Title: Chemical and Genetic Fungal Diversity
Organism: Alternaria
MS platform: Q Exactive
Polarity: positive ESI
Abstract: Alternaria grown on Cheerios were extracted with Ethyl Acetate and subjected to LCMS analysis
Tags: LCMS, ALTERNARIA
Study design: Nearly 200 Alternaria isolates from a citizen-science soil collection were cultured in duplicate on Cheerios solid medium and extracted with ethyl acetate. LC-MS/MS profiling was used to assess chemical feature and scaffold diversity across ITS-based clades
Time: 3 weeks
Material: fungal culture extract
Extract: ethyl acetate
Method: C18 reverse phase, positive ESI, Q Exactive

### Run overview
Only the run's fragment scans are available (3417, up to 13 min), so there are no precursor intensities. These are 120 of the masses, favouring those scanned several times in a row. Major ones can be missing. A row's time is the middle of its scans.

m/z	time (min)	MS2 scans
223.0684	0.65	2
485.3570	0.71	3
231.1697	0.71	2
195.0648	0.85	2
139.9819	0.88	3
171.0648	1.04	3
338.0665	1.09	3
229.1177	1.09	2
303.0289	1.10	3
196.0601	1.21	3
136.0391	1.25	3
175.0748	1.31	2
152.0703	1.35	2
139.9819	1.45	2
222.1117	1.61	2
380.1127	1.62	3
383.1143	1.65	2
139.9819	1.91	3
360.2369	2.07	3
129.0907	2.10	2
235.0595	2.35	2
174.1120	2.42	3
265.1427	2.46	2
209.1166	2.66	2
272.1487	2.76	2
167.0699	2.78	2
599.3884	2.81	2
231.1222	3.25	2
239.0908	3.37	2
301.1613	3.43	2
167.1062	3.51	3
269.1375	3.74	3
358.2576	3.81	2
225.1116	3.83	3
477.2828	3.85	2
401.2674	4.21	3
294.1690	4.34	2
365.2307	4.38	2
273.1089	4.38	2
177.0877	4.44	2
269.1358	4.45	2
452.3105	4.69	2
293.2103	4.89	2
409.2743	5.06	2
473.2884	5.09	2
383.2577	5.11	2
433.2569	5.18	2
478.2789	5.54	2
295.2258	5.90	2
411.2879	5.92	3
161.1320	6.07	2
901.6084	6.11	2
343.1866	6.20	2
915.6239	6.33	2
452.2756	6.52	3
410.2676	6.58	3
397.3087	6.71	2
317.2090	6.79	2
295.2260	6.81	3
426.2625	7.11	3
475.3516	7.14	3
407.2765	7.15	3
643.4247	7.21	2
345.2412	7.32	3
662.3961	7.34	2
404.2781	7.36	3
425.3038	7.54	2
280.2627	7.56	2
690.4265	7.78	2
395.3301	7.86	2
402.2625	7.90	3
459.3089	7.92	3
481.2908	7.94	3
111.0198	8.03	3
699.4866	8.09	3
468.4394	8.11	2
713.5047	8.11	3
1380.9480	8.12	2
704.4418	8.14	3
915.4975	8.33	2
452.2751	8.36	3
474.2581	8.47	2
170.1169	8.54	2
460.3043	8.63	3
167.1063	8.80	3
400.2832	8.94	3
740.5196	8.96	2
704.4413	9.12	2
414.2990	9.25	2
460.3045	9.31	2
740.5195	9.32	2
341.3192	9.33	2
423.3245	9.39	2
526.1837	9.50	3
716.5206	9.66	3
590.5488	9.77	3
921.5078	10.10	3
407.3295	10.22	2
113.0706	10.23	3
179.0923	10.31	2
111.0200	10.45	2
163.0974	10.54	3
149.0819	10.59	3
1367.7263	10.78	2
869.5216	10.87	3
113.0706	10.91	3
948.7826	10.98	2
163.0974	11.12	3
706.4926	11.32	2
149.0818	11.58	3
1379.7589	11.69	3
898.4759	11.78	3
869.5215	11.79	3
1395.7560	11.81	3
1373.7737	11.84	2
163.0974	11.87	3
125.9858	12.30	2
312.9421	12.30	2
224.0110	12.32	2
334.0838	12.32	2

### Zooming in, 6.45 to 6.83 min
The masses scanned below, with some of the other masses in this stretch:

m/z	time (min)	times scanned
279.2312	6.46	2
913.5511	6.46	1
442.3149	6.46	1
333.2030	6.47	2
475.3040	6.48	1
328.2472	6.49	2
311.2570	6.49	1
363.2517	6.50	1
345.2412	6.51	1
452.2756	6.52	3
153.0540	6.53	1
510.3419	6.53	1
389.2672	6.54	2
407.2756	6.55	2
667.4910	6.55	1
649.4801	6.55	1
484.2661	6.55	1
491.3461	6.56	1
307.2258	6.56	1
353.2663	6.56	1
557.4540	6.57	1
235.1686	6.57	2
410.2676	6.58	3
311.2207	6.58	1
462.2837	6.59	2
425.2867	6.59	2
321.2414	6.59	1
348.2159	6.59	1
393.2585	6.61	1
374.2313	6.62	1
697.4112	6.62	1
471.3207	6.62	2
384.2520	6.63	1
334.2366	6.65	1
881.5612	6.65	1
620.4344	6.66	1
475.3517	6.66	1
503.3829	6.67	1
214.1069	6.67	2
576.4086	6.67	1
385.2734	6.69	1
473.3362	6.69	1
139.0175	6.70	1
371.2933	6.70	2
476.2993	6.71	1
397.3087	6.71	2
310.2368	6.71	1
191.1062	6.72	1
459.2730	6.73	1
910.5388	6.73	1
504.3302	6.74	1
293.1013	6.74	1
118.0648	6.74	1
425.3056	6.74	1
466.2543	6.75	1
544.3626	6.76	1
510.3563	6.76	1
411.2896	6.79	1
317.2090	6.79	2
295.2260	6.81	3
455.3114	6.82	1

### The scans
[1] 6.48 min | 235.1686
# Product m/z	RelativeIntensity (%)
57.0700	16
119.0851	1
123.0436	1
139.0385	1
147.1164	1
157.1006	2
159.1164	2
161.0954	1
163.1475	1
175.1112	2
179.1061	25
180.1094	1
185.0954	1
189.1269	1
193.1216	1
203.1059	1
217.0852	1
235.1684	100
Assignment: Likely 3,5-Ditert-butyl-4-hydroxybenzaldehyde, CC(C)(C)c1cc(C=O)cc(C(C)(C)C)c1O (C15H22O2, [M+H]+).
Peak assignments: 57.0700 C4H9+ (piece *C(C)(C)C) | 119.0851 C9H11+ | 123.0436 C7H7O2+ | 147.1164 C11H15+ | 157.1006 C12H13+ | 159.1164 C12H15+ | 161.0954 C11H13O+ | 163.1475 C12H19+ | 175.1112 C12H15O+ | 179.1061 C11H15O2+ (piece *c1cc(C=O)cc(C(C)(C)C)c1O) | 189.1269 C13H17O+ | 235.1684 C15H23O2+ (precursor)
Candidates for C15H22O2 [M+H]+, with the chance of each: 84% 3,5-Ditert-butyl-4-hydroxybenzaldehyde, CC(C)(C)c1cc(C=O)cc(C(C)(C)C)c1O | 6% 3,5-Di-tert-butylsalicylaldehyde, CC(C)(C)c1cc(C=O)c(O)c(C(C)(C)C)c1 | 10% something else

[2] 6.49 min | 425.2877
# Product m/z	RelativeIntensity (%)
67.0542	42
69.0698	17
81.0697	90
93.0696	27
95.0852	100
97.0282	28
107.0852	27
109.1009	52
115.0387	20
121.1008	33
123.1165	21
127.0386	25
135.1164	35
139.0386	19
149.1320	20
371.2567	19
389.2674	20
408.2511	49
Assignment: Ion formula C24H41O6+; adduct and structure open. Likely class: Prenol lipids.
Peak assignments: 67.0542 C5H7+ | 69.0698 C5H9+ | 81.0697 C6H9+ | 93.0696 C7H9+ | 95.0852 C7H11+ | 97.0282 C5H5O2+ | 107.0852 C8H11+ | 109.1009 C8H13+ | 115.0387 C5H7O3+ | 123.1165 C9H15+ | 127.0386 C6H7O3+ | 135.1164 C10H15+ | 139.0386 C7H7O3+ | 149.1320 C11H17+ | 371.2567 C24H35O3+ | 389.2674 C24H37O4+

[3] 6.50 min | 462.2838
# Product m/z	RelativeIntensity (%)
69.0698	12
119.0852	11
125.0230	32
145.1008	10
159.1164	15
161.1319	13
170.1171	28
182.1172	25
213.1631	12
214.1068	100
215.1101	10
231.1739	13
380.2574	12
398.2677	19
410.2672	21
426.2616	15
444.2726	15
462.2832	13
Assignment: Likely formula C26H39NO6 ([M+H]+, ion C26H40NO6+).
Peak assignments: 69.0698 C5H9+ | 119.0852 C9H11+ | 125.0230 C6H5O3+ | 145.1008 C11H13+ | 159.1164 C12H15+ | 161.1319 C12H17+ | 170.1171 C9H16NO2+ | 182.1172 C10H16NO2+ | 213.1631 C16H21+ | 214.1068 C10H16NO4+ | 231.1739 C16H23O+ | 380.2574 C25H34NO2+ | 398.2677 C25H36NO3+ | 426.2616 C26H36NO4+ | 444.2726 C26H38NO5+ | 462.2832 C26H40NO6+ (precursor)

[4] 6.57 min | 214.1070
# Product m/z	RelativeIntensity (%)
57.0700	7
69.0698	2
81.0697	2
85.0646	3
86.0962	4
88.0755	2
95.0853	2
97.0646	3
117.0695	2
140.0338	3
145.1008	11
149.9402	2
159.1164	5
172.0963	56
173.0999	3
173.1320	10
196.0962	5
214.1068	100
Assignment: Likely formula C10H15NO4 ([M+H]+, ion C10H16NO4+).
Peak assignments: 57.0700 C4H9+ | 85.0646 C5H9O+ | 86.0962 C5H12N+ | 97.0646 C6H9O+ | 140.0338 C6H6NO3+ | 172.0963 C8H14NO3+ | 196.0962 C10H14NO3+ | 214.1068 C10H16NO4+ (precursor)

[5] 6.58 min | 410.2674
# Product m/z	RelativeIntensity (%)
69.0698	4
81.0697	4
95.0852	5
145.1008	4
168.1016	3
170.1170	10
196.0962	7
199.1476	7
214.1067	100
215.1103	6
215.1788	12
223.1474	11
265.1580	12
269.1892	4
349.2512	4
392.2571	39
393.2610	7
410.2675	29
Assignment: Losses from the precursor: H2O to 392.2571. Low-mass fragments fit 170.1170 C9H16NO2+. Ranked ion formulas (unconfirmed): C18H40N3O5S+, score 0.08. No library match.

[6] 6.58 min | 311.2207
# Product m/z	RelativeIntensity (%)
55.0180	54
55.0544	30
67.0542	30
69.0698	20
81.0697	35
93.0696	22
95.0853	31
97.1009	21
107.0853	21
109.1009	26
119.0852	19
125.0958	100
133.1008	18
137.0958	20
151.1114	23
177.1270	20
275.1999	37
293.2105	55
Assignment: Ion formula C18H31O4+; adduct and structure open.
Peak assignments: 55.0180 C3H3O+ | 55.0544 C4H7+ | 67.0542 C5H7+ | 69.0698 C5H9+ | 81.0697 C6H9+ | 93.0696 C7H9+ | 95.0853 C7H11+ | 97.1009 C7H13+ | 107.0853 C8H11+ | 109.1009 C8H13+ | 119.0852 C9H11+ | 125.0958 C8H13O+ | 133.1008 C10H13+ | 137.0958 C9H13O+ | 151.1114 C10H15O+ | 177.1270 C12H17O+ | 275.1999 C18H27O2+ | 293.2105 C18H29O3+

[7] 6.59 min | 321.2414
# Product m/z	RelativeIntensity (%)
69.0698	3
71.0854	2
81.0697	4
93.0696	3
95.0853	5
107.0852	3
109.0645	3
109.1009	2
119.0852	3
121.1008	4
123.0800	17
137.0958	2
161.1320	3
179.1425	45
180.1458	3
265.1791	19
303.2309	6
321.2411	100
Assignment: Tentatively the lipid FA 20:4;O (C20H32O3, [M+H]+).
Peak assignments: 69.0698 C5H9+ | 71.0854 C5H11+ | 81.0697 C6H9+ | 93.0696 C7H9+ | 95.0853 C7H11+ | 107.0852 C8H11+ | 109.0645 C7H9O+ | 109.1009 C8H13+ | 119.0852 C9H11+ | 123.0800 C8H11O+ | 137.0958 C9H13O+ | 161.1320 C12H17+ | 179.1425 C12H19O+ | 265.1791 C16H25O3+ | 303.2309 C20H31O2+ | 321.2411 C20H33O3+ (precursor)

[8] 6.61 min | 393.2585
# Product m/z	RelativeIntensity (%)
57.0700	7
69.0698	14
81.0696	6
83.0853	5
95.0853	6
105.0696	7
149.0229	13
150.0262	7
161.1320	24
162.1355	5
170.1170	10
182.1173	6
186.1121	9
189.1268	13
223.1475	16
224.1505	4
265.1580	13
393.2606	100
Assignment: Ion formula probably C21H38NaO5+. This scan alone may not settle the call.
Peak assignments: 57.0700 C4H9+ | 69.0698 C5H9+ | 81.0696 C6H9+ | 83.0853 C6H11+ | 95.0853 C7H11+ | 105.0696 C8H9+ | 161.1320 C12H17+ | 189.1268 C13H17O+ | 393.2606 C21H38NaO5+ (precursor)

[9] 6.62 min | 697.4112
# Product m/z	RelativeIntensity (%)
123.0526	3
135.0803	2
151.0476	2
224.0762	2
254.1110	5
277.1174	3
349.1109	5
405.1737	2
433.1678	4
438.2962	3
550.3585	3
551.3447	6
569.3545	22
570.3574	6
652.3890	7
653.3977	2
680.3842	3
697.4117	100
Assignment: Losses from the precursor: NH3 to 680.3842, CH3NO to 652.3890. Low-mass fragments fit 135.0803 C9H11O+. No confident formula. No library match.

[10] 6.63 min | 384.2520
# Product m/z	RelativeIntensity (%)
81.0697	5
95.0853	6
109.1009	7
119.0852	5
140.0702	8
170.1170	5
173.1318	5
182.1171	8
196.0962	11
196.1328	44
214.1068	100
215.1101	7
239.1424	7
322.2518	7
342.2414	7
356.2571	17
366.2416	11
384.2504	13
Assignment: Ion formula probably C24H34NO3+. This scan alone may not settle the call. Some main peaks are unassigned, so the spectrum may be mixed.

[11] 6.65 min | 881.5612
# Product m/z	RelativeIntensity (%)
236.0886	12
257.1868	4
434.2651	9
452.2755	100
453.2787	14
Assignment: [2M+Na]+ of C26H39NO4; a weak lead is Antibiotic PF 1052, CCC(C)C1C(=O)C(=C(O)C2C3C(C)CC(C)CC3C=CC2C2(C)OC2C)C(=O)N1C or something close to it. This ion alone may not settle the call.
Peak assignments: 236.0886 C10H15NNaO4+ | 257.1868 C16H26NaO+ | 434.2651 C26H37NNaO3+ | 452.2755 C26H39NNaO4+

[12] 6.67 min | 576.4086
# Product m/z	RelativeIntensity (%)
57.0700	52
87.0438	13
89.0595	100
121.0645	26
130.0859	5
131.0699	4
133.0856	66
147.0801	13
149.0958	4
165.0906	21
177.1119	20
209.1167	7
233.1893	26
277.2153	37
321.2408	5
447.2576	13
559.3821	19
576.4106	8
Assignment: [M+NH4]+ of C30H54O9; best candidate, uncertain: Anapoe-X-114, CC(C)(C)CC(C)(C)c1ccc(OCCOCCOCCOCCOCCOCCOCCOCCO)cc1.
Peak assignments: 57.0700 C4H9+ | 87.0438 C4H7O2+ | 89.0595 C4H9O2+ | 121.0645 C8H9O+ | 131.0699 C6H11O3+ | 133.0856 C6H13O3+ | 147.0801 C10H11O+ | 149.0958 C10H13O+ | 165.0906 C10H13O2+ | 177.1119 C8H17O4+ | 209.1167 C12H17O3+ | 233.1893 C16H25O+ | 277.2153 C18H29O2+ | 447.2576 C22H39O9+ | 559.3821 C30H55O9+ | 576.4106 C30H58NO9+ (precursor)
Candidates for C30H54O9 [M+NH4]+, with the chance of each: 54% Anapoe-X-114, CC(C)(C)CC(C)(C)c1ccc(OCCOCCOCCOCCOCCOCCOCCOCCO)cc1 | 11% CCCCCCCCc1ccc(OCCOCCOCCOCCOCCOCCOCCOCCO)cc1 | 35% something else

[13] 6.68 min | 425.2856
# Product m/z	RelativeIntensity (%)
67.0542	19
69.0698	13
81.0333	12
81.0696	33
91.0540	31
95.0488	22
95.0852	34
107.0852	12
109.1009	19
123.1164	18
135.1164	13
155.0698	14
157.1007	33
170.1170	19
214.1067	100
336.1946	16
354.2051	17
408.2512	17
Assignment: Low-mass fragments fit 170.1170 C9H16NO2+, 157.1007 C12H13+, 155.0698 C8H11O3+, 135.1164 C10H15+, 123.1164 C9H15+, 109.1009 C8H13+, 107.0852 C8H11+, 95.0852 C7H11+, 95.0488 C6H7O+, 91.0540 C7H7+, 81.0696 C6H9+, 81.0333 C5H5O+, 69.0698 C5H9+, 67.0542 C5H7+. No confident formula. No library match.

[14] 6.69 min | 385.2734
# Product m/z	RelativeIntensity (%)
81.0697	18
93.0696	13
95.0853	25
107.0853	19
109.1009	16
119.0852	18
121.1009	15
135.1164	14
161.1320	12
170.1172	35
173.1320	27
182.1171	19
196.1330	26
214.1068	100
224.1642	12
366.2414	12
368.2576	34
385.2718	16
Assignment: Ion formula C25H37O3+; adduct and structure open.

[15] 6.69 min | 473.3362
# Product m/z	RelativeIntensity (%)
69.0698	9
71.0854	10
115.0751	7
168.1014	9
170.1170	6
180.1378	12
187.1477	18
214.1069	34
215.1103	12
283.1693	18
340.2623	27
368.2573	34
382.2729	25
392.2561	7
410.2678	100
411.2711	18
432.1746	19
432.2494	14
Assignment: Ion formula probably C28H45N2O4+.
Peak assignments: 69.0698 C5H9+ | 71.0854 C5H11+ | 115.0751 C6H11O2+ | 168.1014 C9H14NO2+ | 170.1170 C9H16NO2+ | 180.1378 C11H18NO+ | 187.1477 C14H19+ | 214.1069 C10H16NO4+ | 283.1693 C19H23O2+ | 340.2623 C23H34NO+ | 368.2573 C24H34NO2+ | 382.2729 C25H36NO2+ | 392.2561 C26H34NO2+ | 410.2678 C26H36NO3+

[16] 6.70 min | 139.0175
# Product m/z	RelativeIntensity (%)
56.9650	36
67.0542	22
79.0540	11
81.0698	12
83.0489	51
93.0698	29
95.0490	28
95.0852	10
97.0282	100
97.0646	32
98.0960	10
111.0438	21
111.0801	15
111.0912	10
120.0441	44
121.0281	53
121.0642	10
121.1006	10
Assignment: Likely calcium adduct ion: CaC4H7N2O+. This scan alone may not settle the call.

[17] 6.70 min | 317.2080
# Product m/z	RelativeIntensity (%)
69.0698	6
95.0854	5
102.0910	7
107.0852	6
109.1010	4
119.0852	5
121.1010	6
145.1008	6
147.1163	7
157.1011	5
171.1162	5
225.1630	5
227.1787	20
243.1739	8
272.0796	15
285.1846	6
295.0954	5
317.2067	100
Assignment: Likely formula C18H30O3 ([M+Na]+, ion C18H30NaO3+).
Peak assignments: 69.0698 C5H9+ | 95.0854 C7H11+ | 107.0852 C8H11+ | 109.1010 C8H13+ | 119.0852 C9H11+ | 145.1008 C11H13+ | 147.1163 C11H15+ | 157.1011 C12H13+ | 171.1162 C13H15+ | 225.1630 C17H21+ | 227.1787 C17H23+ | 243.1739 C17H23O+ | 317.2067 C18H30NaO3+ (precursor)

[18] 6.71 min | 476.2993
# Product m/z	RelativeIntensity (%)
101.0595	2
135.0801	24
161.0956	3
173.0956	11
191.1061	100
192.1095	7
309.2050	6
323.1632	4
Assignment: Likely CCCCOCCOCC(O)COc1ccc(C(C)(C)c2ccc(OCC3CO3)cc2)cc1 (C27H38O6, [M+NH4]+). Likely class: Benzene and substituted derivatives.
Peak assignments: 135.0801 C9H11O+ | 173.0956 C12H13O+ | 191.1061 C12H15O2+ (piece *C(C)(C)c1ccc(OCC2CO2)cc1) | 309.2050 C18H29O4+ (piece *C(C)(C)c1ccc(OCC(O)COCCOCCCC)cc1)
Candidates for C27H38O6 [M+NH4]+, with the chance of each: 78% CCCCOCCOCC(O)COc1ccc(C(C)(C)c2ccc(OCC3CO3)cc2)cc1 | 22% something else

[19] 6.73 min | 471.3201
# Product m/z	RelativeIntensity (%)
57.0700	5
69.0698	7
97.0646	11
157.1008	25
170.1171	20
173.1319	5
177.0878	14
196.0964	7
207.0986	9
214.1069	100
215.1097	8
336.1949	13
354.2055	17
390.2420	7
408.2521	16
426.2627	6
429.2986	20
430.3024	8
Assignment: Ion formula probably C28H43N2O4+. This ion alone may not settle the call.
Peak assignments: 57.0700 C4H9+ | 69.0698 C5H9+ | 97.0646 C6H9O+ | 157.1008 C12H13+ | 170.1171 C9H16NO2+ | 173.1319 C13H17+ | 196.0964 C10H14NO3+ | 214.1069 C10H16NO4+ | 354.2055 C22H28NO3+ | 390.2420 C26H32NO2+ | 408.2521 C26H34NO3+ | 426.2627 C26H36NO4+ | 429.2986 C27H41O4+

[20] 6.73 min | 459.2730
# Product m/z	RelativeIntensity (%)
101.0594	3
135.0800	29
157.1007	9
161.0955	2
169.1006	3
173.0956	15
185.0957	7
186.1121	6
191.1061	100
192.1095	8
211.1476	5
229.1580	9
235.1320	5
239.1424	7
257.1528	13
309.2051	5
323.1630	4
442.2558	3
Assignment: Appears at about the same time as scan 18, and the two masses fit one molecule, C27H38O6, as [M+NH4]+ there and [M+H]+ here. [M+H]+ of C27H38O6; best candidate, uncertain: CCCCOCCOCC(O)COc1ccc(C(C)(C)c2ccc(OCC3CO3)cc2)cc1. Likely class: Benzene and substituted derivatives.
Peak assignments: 135.0800 C9H11O+ | 157.1007 C12H13+ | 173.0956 C12H13O+ | 185.0957 C13H13O+ | 191.1061 C12H15O2+ | 211.1476 C16H19+ | 229.1580 C16H21O+ | 235.1320 C14H19O3+ | 239.1424 C17H19O+ | 257.1528 C17H21O2+ | 309.2051 C18H29O4+
Candidates for C27H38O6 [M+H]+, with the chance of each: 68% CCCCOCCOCC(O)COc1ccc(C(C)(C)c2ccc(OCC3CO3)cc2)cc1 | 32% something else

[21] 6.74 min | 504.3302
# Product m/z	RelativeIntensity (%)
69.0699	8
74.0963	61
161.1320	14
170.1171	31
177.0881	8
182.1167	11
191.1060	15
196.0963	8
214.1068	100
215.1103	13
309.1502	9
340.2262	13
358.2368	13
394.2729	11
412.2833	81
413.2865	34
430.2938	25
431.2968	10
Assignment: Likely formula C29H45NO6 ([M+H]+, ion C29H46NO6+).
Peak assignments: 69.0699 C5H9+ | 74.0963 C4H12N+ | 161.1320 C12H17+ | 170.1171 C9H16NO2+ | 182.1167 C10H16NO2+ | 191.1060 C12H15O2+ | 196.0963 C10H14NO3+ | 214.1068 C10H16NO4+ | 340.2262 C22H30NO2+ | 358.2368 C22H32NO3+ | 394.2729 C26H36NO2+ | 412.2833 C26H38NO3+ | 430.2938 C26H40NO4+

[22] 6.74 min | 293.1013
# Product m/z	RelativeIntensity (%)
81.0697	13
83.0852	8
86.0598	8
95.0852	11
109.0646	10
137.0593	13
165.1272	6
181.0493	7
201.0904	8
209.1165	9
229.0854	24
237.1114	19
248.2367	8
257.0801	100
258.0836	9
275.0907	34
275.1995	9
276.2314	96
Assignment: [M+H]+ of C15H16O6; best candidate, uncertain: Altenuene, COc1cc(O)c2c(c1)C1=CC(O)C(O)CC1(C)OC2=O.
Peak assignments: 81.0697 C6H9+ | 83.0852 C6H11+ | 95.0852 C7H11+ | 109.0646 C7H9O+ | 137.0593 C8H9O2+ | 181.0493 C9H9O4+ | 201.0904 C13H13O2+ | 209.1165 C12H17O3+ | 229.0854 C14H13O3+ | 237.1114 C13H17O4+ | 257.0801 C15H13O4+ | 275.0907 C15H15O5+
Candidates for C15H16O6 [M+H]+, with the chance of each: 51% Altenuene, COc1cc(O)c2c(c1)C1=CC(O)C(O)CC1(C)OC2=O | 49% something else

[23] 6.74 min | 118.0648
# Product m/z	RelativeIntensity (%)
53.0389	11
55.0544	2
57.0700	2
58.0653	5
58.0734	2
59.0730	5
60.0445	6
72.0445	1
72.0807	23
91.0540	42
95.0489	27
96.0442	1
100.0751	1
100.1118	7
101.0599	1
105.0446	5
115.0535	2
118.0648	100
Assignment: Ion formula C8H8N+; adduct and structure open. This scan alone may not settle the call.

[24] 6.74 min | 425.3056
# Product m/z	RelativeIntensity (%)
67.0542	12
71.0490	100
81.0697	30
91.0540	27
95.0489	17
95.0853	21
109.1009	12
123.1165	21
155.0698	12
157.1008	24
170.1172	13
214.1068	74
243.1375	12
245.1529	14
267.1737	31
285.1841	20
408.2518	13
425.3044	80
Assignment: Ion formula probably C28H41O3+. This scan alone may not settle the call.
Peak assignments: 67.0542 C5H7+ | 71.0490 C4H7O+ | 81.0697 C6H9+ | 91.0540 C7H7+ | 95.0489 C6H7O+ | 95.0853 C7H11+ | 109.1009 C8H13+ | 123.1165 C9H15+ | 155.0698 C8H11O3+ | 157.1008 C12H13+ | 243.1375 C16H19O2+ | 245.1529 C16H21O2+ | 267.1737 C19H23O+ | 285.1841 C19H25O2+ | 425.3044 C28H41O3+ (precursor)

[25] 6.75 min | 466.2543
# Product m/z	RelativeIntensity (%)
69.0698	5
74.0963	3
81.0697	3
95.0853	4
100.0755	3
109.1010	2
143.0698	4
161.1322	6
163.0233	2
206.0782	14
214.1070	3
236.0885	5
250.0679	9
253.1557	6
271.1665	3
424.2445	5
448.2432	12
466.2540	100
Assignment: Likely formula C26H37NO5 ([M+Na]+, ion C26H37NNaO5+).
Peak assignments: 69.0698 C5H9+ | 74.0963 C4H12N+ | 81.0697 C6H9+ | 95.0853 C7H11+ | 100.0755 C5H10NO+ | 109.1010 C8H13+ | 143.0698 C7H11O3+ | 161.1322 C12H17+ | 163.0233 C6H6NNaO3+• | 206.0782 C9H13NNaO3+ | 214.1070 C10H16NO4+ | 236.0885 C10H15NNaO4+ | 250.0679 C10H13NNaO5+ | 253.1557 C16H22NaO+ | 271.1665 C16H24NaO2+ | 424.2445 C24H35NNaO4+ | 448.2432 C26H35NNaO4+ | 466.2540 C26H37NNaO5+ (precursor)

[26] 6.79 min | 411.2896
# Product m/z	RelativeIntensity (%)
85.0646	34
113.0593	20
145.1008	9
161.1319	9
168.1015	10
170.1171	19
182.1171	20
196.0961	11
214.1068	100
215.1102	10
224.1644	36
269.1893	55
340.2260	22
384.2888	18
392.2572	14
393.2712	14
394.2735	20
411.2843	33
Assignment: Ion formula C27H39O3+; adduct and structure open. This scan alone may not settle the call. Some main peaks are unassigned, so the spectrum may be mixed.

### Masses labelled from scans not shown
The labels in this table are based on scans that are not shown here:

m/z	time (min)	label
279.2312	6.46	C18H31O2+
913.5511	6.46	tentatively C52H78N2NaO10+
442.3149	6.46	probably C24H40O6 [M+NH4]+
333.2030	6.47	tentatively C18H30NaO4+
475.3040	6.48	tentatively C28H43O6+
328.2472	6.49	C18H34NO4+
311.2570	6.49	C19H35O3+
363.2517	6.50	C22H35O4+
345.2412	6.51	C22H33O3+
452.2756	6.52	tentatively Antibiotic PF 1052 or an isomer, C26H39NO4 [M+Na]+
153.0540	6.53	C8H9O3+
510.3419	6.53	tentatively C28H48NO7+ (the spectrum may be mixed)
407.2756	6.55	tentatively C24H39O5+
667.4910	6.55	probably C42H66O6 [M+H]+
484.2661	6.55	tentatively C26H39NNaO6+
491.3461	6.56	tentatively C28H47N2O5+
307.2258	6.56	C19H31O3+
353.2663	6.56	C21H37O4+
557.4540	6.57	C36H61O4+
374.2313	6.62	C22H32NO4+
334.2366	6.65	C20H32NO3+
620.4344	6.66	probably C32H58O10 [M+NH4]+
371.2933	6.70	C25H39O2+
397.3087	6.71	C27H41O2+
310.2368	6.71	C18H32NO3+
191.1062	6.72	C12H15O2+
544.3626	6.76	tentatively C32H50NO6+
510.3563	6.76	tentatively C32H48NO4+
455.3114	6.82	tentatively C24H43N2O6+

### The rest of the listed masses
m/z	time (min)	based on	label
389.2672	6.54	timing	probably [M+H-2H2O]+ of the molecule that gives 442.3149 (C24H40O6)
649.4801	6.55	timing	probably [M+H-H2O]+ of the molecule that gives 667.4910 (C42H66O6)
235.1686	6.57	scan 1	likely 3,5-Ditert-butyl-4-hydroxybenzaldehyde, C15H22O2 [M+H]+, usually a lab contaminant
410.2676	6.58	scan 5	unassigned
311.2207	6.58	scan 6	C18H31O4+
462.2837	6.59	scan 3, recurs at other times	probably C26H39NO6 [M+H]+ (perhaps background, or a peak's tail)
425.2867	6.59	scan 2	C24H41O6+
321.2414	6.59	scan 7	tentatively FA 20:4;O, C20H32O3 [M+H]+
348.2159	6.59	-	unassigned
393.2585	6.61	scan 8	tentatively C21H38NaO5+
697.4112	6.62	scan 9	unassigned
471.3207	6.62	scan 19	tentatively C28H43N2O4+
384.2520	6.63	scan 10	tentatively C24H34NO3+ (the spectrum may be mixed)
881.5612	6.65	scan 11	tentatively Antibiotic PF 1052 or an isomer, C26H39NO4 [2M+Na]+
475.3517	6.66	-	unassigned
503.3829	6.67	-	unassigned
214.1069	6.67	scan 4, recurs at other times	probably C10H15NO4 [M+H]+ (perhaps background, or a peak's tail)
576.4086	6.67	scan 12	tentatively Anapoe-X-114, C30H54O9 [M+NH4]+, usually a lab contaminant
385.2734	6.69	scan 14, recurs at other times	probably C25H37O3+ (perhaps background, or a peak's tail)
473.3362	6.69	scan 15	tentatively C28H45N2O4+
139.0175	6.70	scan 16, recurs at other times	probably a calcium adduct ion (perhaps background, or a peak's tail)
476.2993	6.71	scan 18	likely CCCCOCCOCC(O)COc1ccc(C(C)(C)c2ccc(OCC3CO3)cc2)cc1, C27H38O6 [M+NH4]+, usually a lab contaminant
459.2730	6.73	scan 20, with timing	probably [M+H]+ of the molecule that gives 476.2993 (C27H38O6), usually a lab contaminant
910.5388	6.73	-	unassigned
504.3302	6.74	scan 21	probably C29H45NO6 [M+H]+
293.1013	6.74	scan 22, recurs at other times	tentatively Altenuene, C15H16O6 [M+H]+ (perhaps background, or a peak's tail)
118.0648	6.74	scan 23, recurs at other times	probably C8H8N+ (perhaps background, or a peak's tail)
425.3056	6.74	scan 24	tentatively C28H41O3+
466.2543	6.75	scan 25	probably C26H37NO5 [M+Na]+
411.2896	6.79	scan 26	probably C27H39O3+ (the spectrum may be mixed)
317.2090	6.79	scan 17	probably C18H30O3 [M+Na]+
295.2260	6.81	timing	probably [M+H]+ of the molecule that gives 317.2090 (C18H30O3)

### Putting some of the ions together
- At 6.46 min, 2 masses probably come from one molecule, C24H40O6: 442.3149 [M+NH4]+ and 389.2672 [M+H-2H2O]+.
- At 6.55 min, 2 masses probably come from one molecule, C42H66O6: 667.4910 [M+H]+ and 649.4801 [M+H-H2O]+.
- At 6.71 min, 2 masses probably come from one molecule, likely CCCCOCCOCC(O)COc1ccc(C(C)(C)c2ccc(OCC3CO3)cc2)cc1 (C27H38O6), usually a lab contaminant: 476.2993 [M+NH4]+ and 459.2730 [M+H]+.
- At 6.79 min, 2 masses probably come from one molecule, C18H30O3: 317.2090 [M+Na]+ and 295.2260 [M+H]+.